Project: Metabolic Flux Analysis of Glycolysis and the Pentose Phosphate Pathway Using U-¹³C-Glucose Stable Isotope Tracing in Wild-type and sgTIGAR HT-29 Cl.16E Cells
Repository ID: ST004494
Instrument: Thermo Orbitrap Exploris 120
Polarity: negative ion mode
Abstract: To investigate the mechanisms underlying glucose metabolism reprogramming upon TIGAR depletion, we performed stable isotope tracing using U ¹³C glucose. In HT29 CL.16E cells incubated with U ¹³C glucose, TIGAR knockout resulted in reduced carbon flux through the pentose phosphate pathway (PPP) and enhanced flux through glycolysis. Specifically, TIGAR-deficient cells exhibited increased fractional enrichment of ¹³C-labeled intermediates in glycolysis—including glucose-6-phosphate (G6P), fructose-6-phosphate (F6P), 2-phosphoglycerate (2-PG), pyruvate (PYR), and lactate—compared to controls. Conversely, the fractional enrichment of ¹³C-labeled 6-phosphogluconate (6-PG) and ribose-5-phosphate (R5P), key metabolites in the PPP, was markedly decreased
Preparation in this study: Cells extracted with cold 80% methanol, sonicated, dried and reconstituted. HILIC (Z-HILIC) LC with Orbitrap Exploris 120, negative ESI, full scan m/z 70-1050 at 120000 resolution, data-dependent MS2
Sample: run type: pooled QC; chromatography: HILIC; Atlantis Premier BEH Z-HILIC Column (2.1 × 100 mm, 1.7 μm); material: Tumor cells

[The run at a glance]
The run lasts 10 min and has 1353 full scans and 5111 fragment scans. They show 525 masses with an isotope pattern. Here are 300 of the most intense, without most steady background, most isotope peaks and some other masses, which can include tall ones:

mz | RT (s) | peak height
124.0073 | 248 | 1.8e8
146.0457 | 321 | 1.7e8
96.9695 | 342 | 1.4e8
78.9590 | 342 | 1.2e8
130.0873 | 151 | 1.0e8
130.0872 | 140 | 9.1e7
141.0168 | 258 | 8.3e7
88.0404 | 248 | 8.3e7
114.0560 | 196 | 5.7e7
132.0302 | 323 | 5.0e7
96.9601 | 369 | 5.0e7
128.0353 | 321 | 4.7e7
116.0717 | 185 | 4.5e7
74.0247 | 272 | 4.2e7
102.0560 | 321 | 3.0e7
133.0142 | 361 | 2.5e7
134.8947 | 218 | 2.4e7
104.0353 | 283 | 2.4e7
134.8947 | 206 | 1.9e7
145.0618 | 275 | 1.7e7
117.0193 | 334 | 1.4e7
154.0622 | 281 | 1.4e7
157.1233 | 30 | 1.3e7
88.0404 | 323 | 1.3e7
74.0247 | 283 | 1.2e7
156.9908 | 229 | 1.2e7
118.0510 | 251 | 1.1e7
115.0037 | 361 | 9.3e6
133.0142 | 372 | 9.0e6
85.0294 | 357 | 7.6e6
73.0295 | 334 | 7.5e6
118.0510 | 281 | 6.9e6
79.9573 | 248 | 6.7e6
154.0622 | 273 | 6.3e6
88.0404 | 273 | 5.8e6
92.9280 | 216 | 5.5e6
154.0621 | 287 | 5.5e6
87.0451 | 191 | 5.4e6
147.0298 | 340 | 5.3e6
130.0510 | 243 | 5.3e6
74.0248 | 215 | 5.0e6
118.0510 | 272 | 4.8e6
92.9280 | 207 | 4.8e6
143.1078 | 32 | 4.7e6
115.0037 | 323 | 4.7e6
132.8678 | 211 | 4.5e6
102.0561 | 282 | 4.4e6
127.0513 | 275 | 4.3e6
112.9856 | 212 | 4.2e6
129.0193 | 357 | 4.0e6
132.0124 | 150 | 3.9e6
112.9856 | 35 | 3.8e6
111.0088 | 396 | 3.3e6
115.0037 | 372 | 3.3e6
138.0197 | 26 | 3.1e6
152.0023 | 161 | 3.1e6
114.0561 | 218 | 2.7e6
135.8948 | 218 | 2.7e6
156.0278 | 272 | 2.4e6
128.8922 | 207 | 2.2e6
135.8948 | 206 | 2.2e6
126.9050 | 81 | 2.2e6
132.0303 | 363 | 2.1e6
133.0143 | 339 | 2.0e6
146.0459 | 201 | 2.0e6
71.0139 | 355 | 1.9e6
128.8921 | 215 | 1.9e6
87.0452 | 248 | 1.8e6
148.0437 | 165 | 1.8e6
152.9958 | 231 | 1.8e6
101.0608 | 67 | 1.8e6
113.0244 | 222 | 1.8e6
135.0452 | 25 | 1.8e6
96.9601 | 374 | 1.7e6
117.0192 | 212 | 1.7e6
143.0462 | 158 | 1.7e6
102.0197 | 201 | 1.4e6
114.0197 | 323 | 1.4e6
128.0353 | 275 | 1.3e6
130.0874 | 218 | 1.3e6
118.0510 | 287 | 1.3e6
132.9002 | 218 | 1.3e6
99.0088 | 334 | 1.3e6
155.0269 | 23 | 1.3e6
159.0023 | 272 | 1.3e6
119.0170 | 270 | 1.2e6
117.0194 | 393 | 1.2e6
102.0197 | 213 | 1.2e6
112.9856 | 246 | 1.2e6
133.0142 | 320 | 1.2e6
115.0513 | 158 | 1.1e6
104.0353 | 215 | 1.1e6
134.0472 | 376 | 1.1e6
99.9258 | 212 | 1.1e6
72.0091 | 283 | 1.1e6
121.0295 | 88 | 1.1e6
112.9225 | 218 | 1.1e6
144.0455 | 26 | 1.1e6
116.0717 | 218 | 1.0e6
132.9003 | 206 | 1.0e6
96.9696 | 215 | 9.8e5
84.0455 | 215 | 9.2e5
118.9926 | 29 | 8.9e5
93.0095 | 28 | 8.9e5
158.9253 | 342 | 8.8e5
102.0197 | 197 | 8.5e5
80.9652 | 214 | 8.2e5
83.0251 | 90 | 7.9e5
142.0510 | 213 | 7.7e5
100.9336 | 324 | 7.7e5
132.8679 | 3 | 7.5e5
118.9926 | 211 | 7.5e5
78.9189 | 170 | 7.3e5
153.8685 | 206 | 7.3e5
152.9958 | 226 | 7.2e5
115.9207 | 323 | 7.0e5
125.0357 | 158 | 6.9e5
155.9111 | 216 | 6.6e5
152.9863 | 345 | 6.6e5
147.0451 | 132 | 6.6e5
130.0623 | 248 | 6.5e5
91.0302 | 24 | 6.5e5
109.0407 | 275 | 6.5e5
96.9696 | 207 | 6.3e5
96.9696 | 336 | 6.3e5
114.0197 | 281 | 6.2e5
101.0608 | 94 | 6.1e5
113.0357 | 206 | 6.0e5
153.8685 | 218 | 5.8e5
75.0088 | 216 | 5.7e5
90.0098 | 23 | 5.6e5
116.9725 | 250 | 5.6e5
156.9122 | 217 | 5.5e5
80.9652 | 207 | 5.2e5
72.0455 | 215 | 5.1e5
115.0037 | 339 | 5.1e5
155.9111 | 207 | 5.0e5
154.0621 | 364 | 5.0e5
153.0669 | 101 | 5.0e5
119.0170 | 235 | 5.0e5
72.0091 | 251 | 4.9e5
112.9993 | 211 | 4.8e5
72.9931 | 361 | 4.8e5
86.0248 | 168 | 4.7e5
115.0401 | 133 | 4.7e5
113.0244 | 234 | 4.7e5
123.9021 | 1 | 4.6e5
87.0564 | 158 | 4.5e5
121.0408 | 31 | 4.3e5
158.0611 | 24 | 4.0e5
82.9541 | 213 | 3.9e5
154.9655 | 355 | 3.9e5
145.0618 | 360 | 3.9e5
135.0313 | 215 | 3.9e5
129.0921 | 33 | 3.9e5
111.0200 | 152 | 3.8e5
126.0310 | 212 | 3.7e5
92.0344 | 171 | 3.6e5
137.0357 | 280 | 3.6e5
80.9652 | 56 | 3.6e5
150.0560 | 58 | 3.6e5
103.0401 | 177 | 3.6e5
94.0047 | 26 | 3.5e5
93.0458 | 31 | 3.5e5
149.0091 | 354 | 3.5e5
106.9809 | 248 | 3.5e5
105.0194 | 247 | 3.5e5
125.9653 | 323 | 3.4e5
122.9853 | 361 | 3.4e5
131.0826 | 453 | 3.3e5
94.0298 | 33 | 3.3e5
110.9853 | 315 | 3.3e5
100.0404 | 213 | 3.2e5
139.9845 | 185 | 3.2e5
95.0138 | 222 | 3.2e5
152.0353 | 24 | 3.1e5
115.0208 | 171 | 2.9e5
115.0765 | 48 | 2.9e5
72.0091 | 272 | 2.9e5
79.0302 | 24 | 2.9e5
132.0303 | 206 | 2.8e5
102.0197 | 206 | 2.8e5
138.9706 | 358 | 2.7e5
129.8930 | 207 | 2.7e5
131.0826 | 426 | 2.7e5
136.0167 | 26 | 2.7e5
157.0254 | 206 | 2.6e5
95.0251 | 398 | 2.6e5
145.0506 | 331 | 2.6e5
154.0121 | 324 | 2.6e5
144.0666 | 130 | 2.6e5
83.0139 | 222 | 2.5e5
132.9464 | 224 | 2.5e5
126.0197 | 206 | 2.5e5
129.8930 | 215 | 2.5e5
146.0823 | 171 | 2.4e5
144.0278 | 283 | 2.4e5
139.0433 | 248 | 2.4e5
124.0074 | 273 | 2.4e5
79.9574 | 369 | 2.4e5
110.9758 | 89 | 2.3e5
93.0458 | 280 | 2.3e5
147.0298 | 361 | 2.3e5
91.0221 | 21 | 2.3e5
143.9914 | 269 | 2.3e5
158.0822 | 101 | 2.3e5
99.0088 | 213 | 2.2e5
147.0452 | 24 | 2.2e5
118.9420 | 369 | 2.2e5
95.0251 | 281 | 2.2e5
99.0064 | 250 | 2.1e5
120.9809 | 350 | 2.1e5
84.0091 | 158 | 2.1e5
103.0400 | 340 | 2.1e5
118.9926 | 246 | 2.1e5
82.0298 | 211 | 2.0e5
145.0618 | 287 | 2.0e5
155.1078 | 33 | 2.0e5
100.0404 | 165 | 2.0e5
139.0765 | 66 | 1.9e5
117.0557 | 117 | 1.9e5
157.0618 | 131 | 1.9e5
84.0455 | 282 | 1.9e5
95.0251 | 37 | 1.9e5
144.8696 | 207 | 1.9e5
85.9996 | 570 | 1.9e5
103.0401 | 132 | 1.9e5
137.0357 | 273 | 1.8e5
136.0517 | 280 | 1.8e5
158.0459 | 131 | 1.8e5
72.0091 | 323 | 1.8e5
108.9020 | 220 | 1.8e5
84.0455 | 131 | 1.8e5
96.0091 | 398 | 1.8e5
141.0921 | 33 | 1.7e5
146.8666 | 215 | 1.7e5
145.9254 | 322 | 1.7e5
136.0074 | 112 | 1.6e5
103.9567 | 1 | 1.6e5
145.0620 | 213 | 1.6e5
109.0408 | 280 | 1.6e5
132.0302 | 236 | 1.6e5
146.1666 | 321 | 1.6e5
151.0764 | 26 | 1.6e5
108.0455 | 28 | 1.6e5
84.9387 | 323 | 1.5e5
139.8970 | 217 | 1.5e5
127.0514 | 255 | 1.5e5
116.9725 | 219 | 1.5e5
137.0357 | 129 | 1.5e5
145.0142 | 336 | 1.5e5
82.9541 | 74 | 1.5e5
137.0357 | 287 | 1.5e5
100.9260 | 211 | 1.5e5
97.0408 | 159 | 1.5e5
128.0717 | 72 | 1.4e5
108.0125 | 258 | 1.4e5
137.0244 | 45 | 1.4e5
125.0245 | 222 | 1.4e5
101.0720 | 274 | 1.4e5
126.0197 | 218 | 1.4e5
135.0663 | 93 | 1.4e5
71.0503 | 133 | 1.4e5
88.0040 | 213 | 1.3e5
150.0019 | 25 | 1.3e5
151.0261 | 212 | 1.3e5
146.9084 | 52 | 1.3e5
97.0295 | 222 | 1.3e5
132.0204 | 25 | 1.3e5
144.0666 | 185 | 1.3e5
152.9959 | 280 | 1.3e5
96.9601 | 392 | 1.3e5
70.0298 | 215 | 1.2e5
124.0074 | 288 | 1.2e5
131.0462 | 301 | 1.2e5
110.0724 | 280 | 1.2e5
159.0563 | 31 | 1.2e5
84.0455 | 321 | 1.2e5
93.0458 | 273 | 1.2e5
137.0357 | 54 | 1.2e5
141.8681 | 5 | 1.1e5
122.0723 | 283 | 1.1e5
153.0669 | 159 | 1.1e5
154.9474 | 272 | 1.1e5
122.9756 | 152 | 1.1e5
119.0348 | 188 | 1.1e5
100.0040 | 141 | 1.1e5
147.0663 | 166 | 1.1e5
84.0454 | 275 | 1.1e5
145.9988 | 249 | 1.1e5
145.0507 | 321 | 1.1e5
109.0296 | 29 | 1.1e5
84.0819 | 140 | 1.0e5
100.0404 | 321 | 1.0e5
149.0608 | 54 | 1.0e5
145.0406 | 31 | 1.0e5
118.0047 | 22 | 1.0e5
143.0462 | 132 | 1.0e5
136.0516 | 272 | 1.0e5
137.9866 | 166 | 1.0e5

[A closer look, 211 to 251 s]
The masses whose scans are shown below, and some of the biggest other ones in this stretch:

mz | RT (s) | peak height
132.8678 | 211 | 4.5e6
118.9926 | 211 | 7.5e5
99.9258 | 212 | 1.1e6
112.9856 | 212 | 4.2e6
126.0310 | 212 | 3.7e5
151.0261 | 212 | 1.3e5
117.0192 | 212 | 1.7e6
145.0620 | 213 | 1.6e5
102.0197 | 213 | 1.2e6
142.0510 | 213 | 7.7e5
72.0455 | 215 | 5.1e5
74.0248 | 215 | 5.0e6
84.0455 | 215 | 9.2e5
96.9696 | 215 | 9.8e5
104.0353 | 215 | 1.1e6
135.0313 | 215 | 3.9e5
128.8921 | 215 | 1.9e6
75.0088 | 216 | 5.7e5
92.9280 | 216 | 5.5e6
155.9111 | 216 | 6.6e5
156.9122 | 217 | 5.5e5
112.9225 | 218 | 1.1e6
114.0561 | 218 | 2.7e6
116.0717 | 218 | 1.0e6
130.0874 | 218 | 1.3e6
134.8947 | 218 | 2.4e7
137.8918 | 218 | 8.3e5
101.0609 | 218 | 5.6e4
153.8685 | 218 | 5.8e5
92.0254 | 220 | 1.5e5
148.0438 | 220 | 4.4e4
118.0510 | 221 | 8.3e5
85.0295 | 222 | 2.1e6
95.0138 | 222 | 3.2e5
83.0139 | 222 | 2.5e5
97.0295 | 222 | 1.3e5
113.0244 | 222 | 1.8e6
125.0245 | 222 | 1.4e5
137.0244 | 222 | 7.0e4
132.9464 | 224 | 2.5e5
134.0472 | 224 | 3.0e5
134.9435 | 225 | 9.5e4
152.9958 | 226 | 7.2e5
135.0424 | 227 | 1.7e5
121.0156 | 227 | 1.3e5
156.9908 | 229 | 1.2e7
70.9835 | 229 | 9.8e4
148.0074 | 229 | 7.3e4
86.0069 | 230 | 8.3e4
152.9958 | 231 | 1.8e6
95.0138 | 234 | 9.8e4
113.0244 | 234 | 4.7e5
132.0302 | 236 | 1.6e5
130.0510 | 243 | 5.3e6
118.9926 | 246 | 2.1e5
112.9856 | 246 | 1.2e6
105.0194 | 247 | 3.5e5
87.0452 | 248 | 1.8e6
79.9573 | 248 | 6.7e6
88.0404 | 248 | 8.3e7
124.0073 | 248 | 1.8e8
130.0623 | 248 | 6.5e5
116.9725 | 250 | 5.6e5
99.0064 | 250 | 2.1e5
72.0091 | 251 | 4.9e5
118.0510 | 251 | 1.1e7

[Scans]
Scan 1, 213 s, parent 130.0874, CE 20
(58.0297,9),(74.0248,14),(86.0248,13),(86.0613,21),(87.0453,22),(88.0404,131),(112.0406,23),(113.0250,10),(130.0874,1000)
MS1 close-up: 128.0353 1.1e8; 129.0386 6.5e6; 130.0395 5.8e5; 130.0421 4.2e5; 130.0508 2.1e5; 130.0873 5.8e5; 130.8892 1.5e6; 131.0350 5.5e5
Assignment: Mass differences fit C3H6 to 88.0404. Assigned product ions: 88.0404 C3H6NO2-, 87.0453 C4H7O2-, 86.0613 C4H8NO-. Likely formula C6H13NO2 ([M-H]-, ion C6H12NO2-). Class: Carboxylic acids and derivatives. The spectrum may be mixed.
Structure candidates for C6H13NO2 [M-H]-, most likely first: 21% Leucine, CC(C)CC(N)C(=O)O | 6% 2-(propan-2-ylamino)propanoic acid, CC(C)NC(C)C(=O)O | 4% Isoleucine, CCC(C)C(N)C(=O)O | 69% not listed

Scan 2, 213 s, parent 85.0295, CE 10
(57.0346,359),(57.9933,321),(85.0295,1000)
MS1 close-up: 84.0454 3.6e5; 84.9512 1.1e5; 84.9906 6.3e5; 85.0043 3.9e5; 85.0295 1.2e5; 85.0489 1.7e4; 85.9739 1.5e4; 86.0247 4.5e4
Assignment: Likely formula C4H6O2 ([M-H]-, ion C4H5O2-).
Structure candidates for C4H6O2 [M-H]-, most likely first: 36% Methacrylic acid, C=C(C)C(=O)O | 15% Crotonic acid, CC=CC(=O)O | 10% Cyclopropane carboxylic acid, O=C(O)C1CC1 | 3% CC(=O)C(C)=O | 36% not listed

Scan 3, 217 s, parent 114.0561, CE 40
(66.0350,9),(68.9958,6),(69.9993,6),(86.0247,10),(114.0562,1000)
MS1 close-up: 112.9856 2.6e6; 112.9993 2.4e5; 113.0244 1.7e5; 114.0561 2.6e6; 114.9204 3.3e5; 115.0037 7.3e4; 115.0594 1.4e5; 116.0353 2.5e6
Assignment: Assigned ions: 86.0247 C3H4NO2-, 66.0350 C4H4N-. Ion formula C5H8NO2-; adduct and structure open.

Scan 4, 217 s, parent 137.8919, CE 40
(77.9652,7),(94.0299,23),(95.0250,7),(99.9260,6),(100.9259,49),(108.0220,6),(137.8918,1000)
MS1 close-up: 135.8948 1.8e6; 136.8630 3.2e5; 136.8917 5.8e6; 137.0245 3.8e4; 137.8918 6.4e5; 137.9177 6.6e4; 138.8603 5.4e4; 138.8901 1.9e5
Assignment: Likely inorganic or metal-containing ion.

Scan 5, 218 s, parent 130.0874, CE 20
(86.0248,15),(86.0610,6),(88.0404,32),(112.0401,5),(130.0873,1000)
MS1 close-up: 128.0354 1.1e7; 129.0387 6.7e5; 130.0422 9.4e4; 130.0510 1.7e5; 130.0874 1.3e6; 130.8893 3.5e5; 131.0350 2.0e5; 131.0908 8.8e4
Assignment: Assigned ions: 88.0404 C3H6NO2-, 86.0610 C4H8NO-, 86.0248 C3H4NO2-. Likely formula C6H13NO2 ([M-H]-, ion C6H12NO2-).

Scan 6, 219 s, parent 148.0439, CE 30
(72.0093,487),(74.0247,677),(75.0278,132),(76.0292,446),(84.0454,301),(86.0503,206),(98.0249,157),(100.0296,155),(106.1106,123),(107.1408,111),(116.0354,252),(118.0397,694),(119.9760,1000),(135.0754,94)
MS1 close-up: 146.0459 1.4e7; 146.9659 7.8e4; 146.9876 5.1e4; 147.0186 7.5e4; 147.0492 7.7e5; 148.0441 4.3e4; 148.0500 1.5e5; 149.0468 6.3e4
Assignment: By mass alone: 84.0454 C4H6NO-, 74.0247 C2H4NO2-, 72.0093 C2H2NO2-. Possible markers: 74.0247 (glycinate). The spectrum may be mixed.

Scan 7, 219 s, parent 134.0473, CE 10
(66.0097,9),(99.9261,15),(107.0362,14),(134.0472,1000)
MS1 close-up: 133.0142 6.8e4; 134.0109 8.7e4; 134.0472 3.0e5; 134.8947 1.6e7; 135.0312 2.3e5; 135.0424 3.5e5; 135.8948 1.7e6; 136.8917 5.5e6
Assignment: Mass differences fit HCN to 107.0362. Ion formula C5H4N5-; adduct and structure open.

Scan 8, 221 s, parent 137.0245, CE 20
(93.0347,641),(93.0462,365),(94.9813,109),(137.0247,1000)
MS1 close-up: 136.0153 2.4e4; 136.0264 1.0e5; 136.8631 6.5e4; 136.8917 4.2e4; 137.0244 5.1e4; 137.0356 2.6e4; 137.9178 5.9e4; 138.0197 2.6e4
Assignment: Ion formula C7H5O3-; adduct and structure open.

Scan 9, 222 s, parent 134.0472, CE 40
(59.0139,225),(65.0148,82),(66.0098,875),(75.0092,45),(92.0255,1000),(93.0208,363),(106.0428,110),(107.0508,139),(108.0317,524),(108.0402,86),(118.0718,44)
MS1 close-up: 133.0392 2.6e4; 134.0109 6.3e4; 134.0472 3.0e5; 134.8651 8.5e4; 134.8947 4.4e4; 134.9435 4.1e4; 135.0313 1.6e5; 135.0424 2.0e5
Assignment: Ion formula C5H4N5-; adduct and structure open.

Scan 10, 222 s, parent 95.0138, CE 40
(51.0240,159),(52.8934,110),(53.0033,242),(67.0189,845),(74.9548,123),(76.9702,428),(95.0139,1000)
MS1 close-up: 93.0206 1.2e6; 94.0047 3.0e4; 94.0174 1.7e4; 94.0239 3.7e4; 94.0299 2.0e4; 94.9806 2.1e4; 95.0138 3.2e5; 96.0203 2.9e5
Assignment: Mass differences fit CO to 67.0189, C2H2O to 53.0033, CO2 to 51.0240. Assigned ions: 67.0189 C4H3O-, 53.0033 C3HO-, 51.0240 C4H3-. Likely formula C5H4O2 ([M-H]-, ion C5H3O2-).
Structure candidates for C5H4O2 [M-H]-, most likely first: 12% 4-oxopent-2-ynal, CC(=O)C#CC=O | 4% OC#CCC#CO (in silico) | 84% not listed

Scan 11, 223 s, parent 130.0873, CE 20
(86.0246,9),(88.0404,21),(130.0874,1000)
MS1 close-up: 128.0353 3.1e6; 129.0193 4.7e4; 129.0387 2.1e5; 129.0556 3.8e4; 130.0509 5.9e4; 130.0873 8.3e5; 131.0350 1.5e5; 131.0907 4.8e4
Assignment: Mass differences fit C3H6 to 88.0404. Likely formula C6H13NO2 ([M-H]-, ion C6H12NO2-). This scan alone may not settle the call.

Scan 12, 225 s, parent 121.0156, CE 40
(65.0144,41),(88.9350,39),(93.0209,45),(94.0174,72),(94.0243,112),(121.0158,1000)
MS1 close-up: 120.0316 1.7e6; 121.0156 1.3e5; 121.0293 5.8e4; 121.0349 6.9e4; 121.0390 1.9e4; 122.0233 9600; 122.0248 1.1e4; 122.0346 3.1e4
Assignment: Mass differences fit CO to 93.0209. Best ion formula, uncertain: C4HN4O-. The spectrum may be mixed.

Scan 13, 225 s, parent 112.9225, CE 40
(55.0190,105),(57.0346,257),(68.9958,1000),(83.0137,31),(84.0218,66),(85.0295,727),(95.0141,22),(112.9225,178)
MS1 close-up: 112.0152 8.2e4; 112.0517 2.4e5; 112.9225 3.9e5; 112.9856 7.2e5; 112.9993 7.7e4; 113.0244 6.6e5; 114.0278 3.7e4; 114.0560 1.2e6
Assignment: Not annotated. The spectrum may be mixed.

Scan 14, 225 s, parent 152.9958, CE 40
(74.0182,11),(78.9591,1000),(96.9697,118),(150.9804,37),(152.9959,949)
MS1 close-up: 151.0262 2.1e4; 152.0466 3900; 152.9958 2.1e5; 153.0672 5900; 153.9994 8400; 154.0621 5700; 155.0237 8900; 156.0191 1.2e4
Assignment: Likely inorganic or metal-containing ion.

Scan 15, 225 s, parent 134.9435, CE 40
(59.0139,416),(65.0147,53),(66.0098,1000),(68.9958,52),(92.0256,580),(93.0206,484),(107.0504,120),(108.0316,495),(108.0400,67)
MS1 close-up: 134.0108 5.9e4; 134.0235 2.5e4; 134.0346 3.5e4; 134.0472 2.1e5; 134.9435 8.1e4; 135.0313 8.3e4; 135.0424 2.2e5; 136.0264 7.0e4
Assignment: No annotation. The spectrum may be mixed.

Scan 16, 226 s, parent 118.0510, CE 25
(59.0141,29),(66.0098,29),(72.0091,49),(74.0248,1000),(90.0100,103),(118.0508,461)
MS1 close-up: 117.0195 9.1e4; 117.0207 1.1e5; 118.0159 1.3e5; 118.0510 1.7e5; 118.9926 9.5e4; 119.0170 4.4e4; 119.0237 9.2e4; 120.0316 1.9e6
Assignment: Assigned ions: 74.0248 C2H4NO2-, 72.0091 C2H2NO2-. Ion formula C4H8NO3-; adduct and structure open.

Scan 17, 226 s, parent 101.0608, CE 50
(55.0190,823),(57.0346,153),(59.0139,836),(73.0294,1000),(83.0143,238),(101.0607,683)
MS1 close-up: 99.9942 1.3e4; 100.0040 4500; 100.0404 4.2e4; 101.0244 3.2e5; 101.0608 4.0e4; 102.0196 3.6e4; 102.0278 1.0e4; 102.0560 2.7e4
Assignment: Peaks explained: 73.0294 C3H5O2-, 59.0139 C2H3O2-, 57.0346 C3H5O-, 55.0190 C3H3O-. Likely formula C5H10O2 ([M-H]-, ion C5H9O2-).
Structure candidates for C5H10O2 [M-H]-, most likely first: 58% Ethyl propionate, CCOC(=O)CC | 4% 2-methylbutanoate, CCC(C)C(=O)O | 38% not listed

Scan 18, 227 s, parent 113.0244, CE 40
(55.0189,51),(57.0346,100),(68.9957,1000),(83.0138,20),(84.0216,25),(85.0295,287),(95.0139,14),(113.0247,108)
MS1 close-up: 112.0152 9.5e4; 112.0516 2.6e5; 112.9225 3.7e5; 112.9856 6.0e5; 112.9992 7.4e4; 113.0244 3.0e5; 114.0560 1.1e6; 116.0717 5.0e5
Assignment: Assigned ions: 85.0295 C4H5O2-, 57.0346 C3H5O-, 55.0189 C3H3O-. Likely formula C5H6O3 ([M-H]-, ion C5H5O3-). Some main peaks are unassigned, so the spectrum may be mixed. The spectrum may be mixed.

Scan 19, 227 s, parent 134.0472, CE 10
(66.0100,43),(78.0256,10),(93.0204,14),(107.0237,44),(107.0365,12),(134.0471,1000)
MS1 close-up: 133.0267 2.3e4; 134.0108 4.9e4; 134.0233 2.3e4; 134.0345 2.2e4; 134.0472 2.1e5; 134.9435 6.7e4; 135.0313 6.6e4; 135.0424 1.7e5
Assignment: Ion formula C5H4N5-; adduct and structure open.

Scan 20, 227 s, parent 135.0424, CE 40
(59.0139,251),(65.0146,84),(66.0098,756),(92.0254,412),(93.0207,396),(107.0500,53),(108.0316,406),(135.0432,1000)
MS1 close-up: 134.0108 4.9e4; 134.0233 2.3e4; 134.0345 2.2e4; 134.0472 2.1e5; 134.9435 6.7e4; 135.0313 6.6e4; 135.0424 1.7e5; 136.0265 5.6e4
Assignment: Likely formula C4H4N6 ([M-H]-, ion C4H3N6-).
Structure candidates for C4H4N6 [M-H]-, most likely first: 27% 8-Azaadenine, Nc1ncnc2n[nH]nc12 | 8% 5H-imidazo[4,5-d]triazin-4-amine, Nc1nnnc2nc[nH]c12 | 65% not listed

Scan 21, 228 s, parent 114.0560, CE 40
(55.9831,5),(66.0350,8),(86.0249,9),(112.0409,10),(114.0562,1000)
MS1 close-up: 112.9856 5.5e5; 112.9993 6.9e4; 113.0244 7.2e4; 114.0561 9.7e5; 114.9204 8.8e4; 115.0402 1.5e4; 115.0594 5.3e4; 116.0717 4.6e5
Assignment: Mass differences fit C2H4 to 86.0249. Fragments: 86.0249 C3H4NO2-, 66.0350 C4H4N-. Ion formula C5H8NO2-; adduct and structure open.

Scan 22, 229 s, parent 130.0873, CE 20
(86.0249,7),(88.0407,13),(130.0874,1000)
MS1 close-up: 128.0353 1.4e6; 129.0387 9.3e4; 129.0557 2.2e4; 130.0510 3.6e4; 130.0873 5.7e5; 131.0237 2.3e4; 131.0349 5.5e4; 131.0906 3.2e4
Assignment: Mass differences fit C3H6 to 88.0407. Likely formula C6H13NO2 ([M-H]-, ion C6H12NO2-). This scan alone may not settle the call.

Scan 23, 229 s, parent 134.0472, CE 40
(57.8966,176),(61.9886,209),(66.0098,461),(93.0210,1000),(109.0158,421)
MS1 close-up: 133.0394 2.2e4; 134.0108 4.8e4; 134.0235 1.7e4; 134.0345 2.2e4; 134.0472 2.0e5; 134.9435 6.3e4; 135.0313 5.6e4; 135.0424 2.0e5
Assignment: Ion formula C5H4N5-; adduct and structure open.

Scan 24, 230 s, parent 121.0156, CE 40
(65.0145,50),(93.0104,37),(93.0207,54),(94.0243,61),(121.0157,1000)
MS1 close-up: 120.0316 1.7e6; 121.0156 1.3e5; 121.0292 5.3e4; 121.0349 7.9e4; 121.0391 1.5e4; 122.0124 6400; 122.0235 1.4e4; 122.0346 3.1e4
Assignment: Mass differences fit CO to 93.0207. Best ion formula, uncertain: C4HN4O-. This scan alone may not settle the call. The spectrum may be mixed.

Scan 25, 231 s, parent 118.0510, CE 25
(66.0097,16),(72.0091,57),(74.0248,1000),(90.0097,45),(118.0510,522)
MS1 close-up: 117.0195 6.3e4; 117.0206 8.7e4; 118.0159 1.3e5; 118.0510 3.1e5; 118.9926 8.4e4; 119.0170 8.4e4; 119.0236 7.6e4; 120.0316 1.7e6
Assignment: Assigned product ions: 74.0248 C2H4NO2-, 72.0091 C2H2NO2-. Likely threonine, CC(O)C(N)C(=O)O (C4H9NO3, [M-H]-).
Structure candidates for C4H9NO3 [M-H]-, most likely first: 80% threonine, CC(O)C(N)C(=O)O | 4% 1-amino-1,3-dihydroxybutan-2-one, CC(O)C(=O)C(N)O | 16% not listed

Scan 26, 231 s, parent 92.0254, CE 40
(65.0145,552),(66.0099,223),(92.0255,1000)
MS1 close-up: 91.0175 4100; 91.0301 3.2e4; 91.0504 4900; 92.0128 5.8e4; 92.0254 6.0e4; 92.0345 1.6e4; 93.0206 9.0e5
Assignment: Likely formula C4H3N3 ([M-H]-, ion C4H2N3-).

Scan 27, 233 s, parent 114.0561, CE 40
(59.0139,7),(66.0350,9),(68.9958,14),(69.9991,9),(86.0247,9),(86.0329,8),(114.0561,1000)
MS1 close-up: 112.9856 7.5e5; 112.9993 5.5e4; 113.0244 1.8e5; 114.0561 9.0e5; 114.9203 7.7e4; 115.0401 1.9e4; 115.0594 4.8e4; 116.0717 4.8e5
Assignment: Mass differences fit C2H4 to 86.0247. Assigned ions: 86.0247 C3H4NO2-, 66.0350 C4H4N-, 59.0139 C2H3O2-. Ion formula C5H8NO2-; adduct and structure open.

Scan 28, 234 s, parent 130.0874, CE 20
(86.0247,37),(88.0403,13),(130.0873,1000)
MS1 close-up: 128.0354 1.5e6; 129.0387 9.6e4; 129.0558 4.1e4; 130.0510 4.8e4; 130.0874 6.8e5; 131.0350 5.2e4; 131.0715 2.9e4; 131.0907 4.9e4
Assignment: Peaks explained: 88.0403 C3H6NO2-, 86.0247 C3H4NO2-. Likely formula C6H13NO2 ([M-H]-, ion C6H12NO2-).

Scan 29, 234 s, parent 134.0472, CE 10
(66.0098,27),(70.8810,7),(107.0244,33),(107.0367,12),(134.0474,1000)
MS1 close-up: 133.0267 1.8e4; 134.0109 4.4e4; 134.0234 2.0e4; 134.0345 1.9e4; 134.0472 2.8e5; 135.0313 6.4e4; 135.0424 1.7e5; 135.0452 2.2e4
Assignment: Ion formula C5H4N5-; adduct and structure open.

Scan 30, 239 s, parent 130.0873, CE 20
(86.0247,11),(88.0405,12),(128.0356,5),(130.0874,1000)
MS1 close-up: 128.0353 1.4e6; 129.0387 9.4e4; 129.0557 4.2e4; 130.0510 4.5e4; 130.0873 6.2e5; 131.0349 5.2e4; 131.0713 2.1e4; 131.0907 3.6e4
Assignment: Assigned product ions: 88.0405 C3H6NO2-, 86.0247 C3H4NO2-. Likely formula C6H13NO2 ([M-H]-, ion C6H12NO2-).

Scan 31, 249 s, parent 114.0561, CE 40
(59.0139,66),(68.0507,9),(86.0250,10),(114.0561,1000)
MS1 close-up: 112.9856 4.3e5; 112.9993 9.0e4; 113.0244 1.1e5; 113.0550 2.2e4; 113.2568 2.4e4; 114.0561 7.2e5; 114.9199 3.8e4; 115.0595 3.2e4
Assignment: Peaks explained: 86.0250 C3H4NO2-, 68.0507 C4H6N-, 59.0139 C2H3O2-. Ion formula C5H8NO2-; adduct and structure open.

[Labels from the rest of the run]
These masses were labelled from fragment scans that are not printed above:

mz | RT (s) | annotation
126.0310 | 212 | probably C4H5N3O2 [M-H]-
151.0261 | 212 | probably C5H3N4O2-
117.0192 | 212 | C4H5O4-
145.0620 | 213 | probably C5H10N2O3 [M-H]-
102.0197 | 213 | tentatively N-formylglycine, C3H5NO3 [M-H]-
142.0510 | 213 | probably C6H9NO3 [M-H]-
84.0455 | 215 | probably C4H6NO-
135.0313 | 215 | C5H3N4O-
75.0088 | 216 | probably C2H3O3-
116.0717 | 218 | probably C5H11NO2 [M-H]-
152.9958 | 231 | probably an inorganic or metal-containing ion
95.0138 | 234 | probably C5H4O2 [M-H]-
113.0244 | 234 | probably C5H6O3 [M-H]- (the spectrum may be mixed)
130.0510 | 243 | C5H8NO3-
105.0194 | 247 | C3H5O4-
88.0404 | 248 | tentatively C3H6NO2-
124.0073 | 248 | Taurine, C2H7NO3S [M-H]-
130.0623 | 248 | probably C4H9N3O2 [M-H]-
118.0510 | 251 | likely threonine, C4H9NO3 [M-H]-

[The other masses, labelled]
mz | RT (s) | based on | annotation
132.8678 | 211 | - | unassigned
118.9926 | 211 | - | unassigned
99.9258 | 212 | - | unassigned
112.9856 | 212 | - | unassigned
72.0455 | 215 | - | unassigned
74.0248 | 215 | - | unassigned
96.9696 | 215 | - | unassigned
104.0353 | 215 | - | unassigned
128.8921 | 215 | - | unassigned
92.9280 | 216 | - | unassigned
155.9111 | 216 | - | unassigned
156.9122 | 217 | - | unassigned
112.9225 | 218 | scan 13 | unassigned
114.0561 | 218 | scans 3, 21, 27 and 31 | C5H8NO2-
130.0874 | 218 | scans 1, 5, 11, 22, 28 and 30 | probably C6H13NO2 [M-H]- (the spectrum may be mixed)
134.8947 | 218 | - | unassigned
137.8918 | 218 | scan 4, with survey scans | probably an isotope peak of 135.8948
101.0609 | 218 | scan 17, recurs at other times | probably C5H10O2 [M-H]- (perhaps background, or a peak's tail)
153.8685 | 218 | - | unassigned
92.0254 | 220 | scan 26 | probably C4H3N3 [M-H]-
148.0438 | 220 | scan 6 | unassigned
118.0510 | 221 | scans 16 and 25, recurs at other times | likely threonine, C4H9NO3 [M-H]- (perhaps background, or a peak's tail)
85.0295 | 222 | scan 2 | probably C4H6O2 [M-H]-
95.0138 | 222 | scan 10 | probably C5H4O2 [M-H]-
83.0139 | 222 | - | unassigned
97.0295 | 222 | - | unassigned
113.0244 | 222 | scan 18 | probably C5H6O3 [M-H]- (the spectrum may be mixed)
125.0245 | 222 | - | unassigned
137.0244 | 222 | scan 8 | C7H5O3-
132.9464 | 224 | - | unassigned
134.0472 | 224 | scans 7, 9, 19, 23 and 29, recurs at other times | C5H4N5- (perhaps background, or a peak's tail)
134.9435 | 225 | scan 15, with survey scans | probably an isotope peak of 132.9464
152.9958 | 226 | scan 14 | probably an inorganic or metal-containing ion
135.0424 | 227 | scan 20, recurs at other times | probably C4H4N6 [M-H]- (perhaps background, or a peak's tail)
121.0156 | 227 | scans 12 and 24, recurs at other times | tentatively C4HN4O- (the spectrum may be mixed) (perhaps background, or a peak's tail)
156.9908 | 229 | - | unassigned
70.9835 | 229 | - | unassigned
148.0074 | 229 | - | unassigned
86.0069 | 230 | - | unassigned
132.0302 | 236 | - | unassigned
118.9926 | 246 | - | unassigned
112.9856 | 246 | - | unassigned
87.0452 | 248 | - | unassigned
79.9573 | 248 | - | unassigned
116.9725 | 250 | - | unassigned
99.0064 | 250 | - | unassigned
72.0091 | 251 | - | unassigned